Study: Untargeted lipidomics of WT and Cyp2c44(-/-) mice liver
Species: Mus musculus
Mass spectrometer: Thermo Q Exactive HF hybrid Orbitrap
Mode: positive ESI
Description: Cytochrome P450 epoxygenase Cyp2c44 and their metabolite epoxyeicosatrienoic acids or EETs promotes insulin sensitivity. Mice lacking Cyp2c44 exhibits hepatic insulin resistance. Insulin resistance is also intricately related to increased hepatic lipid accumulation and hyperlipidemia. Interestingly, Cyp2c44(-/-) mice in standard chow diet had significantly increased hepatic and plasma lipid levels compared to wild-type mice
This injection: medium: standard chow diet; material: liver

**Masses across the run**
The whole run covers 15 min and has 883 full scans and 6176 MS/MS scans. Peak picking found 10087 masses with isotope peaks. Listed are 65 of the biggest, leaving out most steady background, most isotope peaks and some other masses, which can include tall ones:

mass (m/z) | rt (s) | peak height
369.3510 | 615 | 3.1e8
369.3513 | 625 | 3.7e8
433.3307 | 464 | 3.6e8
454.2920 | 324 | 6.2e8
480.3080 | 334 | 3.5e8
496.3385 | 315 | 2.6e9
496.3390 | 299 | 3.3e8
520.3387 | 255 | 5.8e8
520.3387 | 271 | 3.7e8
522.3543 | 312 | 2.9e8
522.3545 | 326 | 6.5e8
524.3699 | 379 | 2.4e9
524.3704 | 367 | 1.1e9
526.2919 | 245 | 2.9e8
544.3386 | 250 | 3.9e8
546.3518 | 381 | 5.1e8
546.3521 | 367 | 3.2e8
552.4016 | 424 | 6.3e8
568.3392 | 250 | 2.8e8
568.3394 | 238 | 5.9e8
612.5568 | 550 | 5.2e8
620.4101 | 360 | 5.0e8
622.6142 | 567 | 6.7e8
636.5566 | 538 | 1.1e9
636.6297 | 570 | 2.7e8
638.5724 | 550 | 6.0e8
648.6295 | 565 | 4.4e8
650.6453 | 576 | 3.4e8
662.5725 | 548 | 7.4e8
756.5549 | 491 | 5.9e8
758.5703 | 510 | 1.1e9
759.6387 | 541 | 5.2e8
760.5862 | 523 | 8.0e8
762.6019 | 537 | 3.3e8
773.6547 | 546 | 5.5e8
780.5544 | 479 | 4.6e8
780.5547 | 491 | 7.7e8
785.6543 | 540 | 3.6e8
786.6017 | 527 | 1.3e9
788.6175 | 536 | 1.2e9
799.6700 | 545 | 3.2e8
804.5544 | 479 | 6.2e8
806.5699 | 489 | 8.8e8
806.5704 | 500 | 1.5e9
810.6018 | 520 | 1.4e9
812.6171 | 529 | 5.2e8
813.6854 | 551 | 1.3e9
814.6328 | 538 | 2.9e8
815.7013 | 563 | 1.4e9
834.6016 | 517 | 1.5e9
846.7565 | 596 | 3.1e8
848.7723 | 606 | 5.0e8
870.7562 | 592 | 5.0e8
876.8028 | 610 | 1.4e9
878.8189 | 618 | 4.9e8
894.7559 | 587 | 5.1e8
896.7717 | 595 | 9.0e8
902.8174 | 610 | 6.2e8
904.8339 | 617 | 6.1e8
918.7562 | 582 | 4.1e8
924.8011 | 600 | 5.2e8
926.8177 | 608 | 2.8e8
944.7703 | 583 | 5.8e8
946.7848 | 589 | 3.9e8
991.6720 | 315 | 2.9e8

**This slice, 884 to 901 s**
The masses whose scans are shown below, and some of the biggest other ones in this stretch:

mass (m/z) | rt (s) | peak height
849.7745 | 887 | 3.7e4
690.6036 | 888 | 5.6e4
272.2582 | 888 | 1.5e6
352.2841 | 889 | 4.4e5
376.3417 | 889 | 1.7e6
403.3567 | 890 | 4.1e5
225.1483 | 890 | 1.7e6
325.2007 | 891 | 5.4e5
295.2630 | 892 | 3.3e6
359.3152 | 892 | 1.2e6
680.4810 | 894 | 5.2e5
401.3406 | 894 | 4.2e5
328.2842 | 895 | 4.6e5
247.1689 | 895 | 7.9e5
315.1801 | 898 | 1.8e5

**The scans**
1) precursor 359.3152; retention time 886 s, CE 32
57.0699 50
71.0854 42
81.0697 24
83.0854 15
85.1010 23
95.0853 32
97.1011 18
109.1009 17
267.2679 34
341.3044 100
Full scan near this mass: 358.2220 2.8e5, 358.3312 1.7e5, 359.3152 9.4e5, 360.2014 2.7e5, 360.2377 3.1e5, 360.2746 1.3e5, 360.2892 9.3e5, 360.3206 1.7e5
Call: Assigned product ions: 341.3044 C21H41O3+, 71.0854 C5H11+, 57.0699 C4H9+. Ion formula C21H43O4+; adduct and structure open.

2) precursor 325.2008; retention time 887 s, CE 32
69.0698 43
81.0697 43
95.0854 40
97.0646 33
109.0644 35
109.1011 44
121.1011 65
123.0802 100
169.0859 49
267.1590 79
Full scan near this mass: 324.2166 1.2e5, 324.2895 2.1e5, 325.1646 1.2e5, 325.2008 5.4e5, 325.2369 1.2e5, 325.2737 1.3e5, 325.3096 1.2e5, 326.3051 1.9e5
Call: Peaks explained: 267.1590 C15H23O4+, 169.0859 C9H13O3+, 109.1011 C8H13+, 95.0854 C7H11+, 81.0697 C6H9+, 69.0698 C5H9+. Ion formula C18H29O5+; adduct and structure open.

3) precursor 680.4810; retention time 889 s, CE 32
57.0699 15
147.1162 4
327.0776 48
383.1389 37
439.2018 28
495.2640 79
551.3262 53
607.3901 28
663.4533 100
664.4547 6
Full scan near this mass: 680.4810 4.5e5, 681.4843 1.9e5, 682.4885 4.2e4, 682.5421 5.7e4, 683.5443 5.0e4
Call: Fragments: 663.4533 C42H64O4P+, 551.3262 C34H48O4P+, 495.2640 C30H40O4P+. Tris(2,4-di-tert-butylphenyl)phosphate, CC(C)(C)c1ccc(OP(=O)(Oc2ccc(C(C)(C)C)cc2C(C)(C)C)Oc2ccc(C(C)(C)C)cc2C(C)(C)C)c(C(C)(C)C)c1 or a close isomer (C42H63O4P, [M+NH4]+).
Structure candidates for C42H63O4P [M+NH4]+, most likely first: Tris(2,4-di-tert-butylphenyl)phosphate, CC(C)(C)c1ccc(OP(=O)(Oc2ccc(C(C)(C)C)cc2C(C)(C)C)Oc2ccc(C(C)(C)C)cc2C(C)(C)C)c(C(C)(C)C)c1, p=0.41; none of these, p=0.59

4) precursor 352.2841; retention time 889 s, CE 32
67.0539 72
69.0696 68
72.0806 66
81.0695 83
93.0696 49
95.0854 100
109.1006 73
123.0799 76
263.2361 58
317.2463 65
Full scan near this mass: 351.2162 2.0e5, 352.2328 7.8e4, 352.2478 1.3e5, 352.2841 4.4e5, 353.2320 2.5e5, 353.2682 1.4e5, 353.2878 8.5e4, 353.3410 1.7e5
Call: Assigned product ions: 109.1006 C8H13+, 95.0854 C7H11+, 81.0695 C6H9+, 67.0539 C5H7+. Ion formula C21H38NO3+; adduct and structure open.

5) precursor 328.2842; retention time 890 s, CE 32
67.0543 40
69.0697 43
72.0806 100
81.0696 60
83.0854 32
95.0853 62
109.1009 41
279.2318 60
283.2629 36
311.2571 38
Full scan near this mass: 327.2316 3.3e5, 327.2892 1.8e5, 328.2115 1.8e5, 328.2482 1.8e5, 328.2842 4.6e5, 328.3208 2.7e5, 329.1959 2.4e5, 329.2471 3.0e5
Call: Assigned product ions: 279.2318 C18H31O2+, 109.1009 C8H13+, 95.0853 C7H11+, 81.0696 C6H9+, 69.0697 C5H9+, 67.0543 C5H7+. Ion formula C19H38NO3+; adduct and structure open.

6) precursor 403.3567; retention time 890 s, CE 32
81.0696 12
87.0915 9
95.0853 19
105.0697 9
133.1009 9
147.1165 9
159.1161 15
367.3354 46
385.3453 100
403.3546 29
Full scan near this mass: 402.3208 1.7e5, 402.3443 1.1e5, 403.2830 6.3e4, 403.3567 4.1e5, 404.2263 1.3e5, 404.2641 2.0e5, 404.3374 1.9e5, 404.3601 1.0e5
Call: Fragments: 385.3453 C27H45O+, 367.3354 C27H43+, 159.1161 C12H15+, 95.0853 C7H11+. Likely formula C27H46O2 ([M+H]+, ion C27H47O2+).
Structure candidates for C27H46O2 [M+H]+, most likely first: CC(C)CCCC(C)C1CCC2C3CC4OC45CC(O)CCC5(C)C3CCC12C, p=0.15; 4beta-hydroxy-cholesterol (LMST01010014), CC(C)CCCC(C)C1CCC2C3CC=C4C(O)C(O)CCC4(C)C3CCC12C, p=0.12; 5Alpha-Cholestan-3Beta-Ol-6-One, CC(C)CCCC(C)C1CCC2C3CC(=O)C4CC(O)CCC4(C)C3CCC12C, p=0.07; CC(C)CCCC(C)C1CC(O)C2C3=C(CCC12C)C1(C)CCC(O)CC1CC3, p=0.05; CC(C)CCCC(C)C1CCC2C3CC(=O)C4CCC(O)CC4(C)C3CCC12C, p=0.03; none of these, p=0.58

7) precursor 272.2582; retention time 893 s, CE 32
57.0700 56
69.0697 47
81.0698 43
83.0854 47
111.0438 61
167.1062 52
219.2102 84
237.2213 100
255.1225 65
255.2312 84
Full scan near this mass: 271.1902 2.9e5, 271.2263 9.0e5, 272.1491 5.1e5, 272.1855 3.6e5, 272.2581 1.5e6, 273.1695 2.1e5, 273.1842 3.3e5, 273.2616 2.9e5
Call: Fragment formulas: 237.2213 C16H29O+, 219.2102 C16H27+. Likely formula C16H30O2 ([M+NH4]+, ion C16H34NO2+).

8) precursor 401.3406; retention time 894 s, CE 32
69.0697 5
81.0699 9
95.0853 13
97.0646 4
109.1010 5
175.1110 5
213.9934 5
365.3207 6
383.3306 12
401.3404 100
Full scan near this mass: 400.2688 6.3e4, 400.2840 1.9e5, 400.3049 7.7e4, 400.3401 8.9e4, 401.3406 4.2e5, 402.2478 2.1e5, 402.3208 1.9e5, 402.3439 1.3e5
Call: Assigned product ions: 383.3306 C27H43O+, 365.3207 C27H41+, 95.0853 C7H11+, 81.0699 C6H9+. Ion formula C27H45O2+; adduct and structure open.

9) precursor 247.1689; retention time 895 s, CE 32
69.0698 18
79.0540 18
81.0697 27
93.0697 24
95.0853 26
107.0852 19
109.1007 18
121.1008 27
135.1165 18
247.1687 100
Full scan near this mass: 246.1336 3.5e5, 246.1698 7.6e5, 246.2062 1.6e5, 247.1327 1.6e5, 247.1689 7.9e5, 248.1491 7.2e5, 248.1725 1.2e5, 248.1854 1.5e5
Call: Fragments: 135.1165 C10H15+, 107.0852 C8H11+, 95.0853 C7H11+, 93.0697 C7H9+, 81.0697 C6H9+, 69.0698 C5H9+. Ion formula C16H23O2+; adduct and structure open.

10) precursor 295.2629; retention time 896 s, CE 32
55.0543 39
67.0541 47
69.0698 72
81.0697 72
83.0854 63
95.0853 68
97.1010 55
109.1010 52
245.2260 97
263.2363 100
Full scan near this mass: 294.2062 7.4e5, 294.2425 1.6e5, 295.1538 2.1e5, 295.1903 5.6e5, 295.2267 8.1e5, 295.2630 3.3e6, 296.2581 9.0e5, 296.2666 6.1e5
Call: Ion formula C19H35O2+; adduct and structure open.

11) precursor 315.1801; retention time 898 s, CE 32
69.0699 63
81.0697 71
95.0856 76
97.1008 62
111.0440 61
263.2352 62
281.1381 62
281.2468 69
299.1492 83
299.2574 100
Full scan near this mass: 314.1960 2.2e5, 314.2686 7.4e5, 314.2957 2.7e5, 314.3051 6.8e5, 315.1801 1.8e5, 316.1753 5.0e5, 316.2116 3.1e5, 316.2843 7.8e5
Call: Fragments with one fitting formula: 97.1008 C7H13+, 95.0856 C7H11+, 81.0697 C6H9+, 69.0699 C5H9+. Formula: undetermined. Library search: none. The spectrum may be mixed.

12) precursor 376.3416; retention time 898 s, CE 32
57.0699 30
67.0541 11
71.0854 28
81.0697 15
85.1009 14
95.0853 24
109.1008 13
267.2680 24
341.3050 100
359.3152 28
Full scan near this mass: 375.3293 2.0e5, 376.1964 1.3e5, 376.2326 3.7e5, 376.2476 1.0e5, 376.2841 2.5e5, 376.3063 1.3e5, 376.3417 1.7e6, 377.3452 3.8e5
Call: Peaks explained: 359.3152 C21H43O4+, 341.3050 C21H41O3+, 71.0854 C5H11+, 57.0699 C4H9+. Ion formula C21H46NO4+; adduct and structure open.

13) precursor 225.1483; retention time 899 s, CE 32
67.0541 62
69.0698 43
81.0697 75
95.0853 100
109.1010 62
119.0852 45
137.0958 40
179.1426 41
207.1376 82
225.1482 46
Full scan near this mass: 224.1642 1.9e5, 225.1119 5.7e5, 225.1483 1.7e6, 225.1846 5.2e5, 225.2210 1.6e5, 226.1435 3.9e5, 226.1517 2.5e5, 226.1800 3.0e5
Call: Fragment formulas: 207.1376 C13H19O2+, 95.0853 C7H11+, 81.0697 C6H9+. Ion formula C13H21O3+; adduct and structure open.

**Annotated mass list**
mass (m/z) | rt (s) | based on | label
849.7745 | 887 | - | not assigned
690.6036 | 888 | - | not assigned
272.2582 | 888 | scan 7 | probably C16H30O2 [M+NH4]+
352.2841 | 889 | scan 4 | C21H38NO3+
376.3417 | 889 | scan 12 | C21H46NO4+
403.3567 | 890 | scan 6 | probably C27H46O2 [M+H]+
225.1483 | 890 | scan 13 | C13H21O3+
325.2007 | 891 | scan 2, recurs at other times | C18H29O5+ (perhaps background, or a peak's tail)
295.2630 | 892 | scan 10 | C19H35O2+
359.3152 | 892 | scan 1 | C21H43O4+
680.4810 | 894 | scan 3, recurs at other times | Tris(2,4-di-tert-butylphenyl)phosphate or an isomer, C42H63O4P [M+NH4]+, usually a lab contaminant (perhaps background, or a peak's tail)
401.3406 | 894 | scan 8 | C27H45O2+
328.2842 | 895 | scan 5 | C19H38NO3+
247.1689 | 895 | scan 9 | C16H23O2+
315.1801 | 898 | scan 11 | not assigned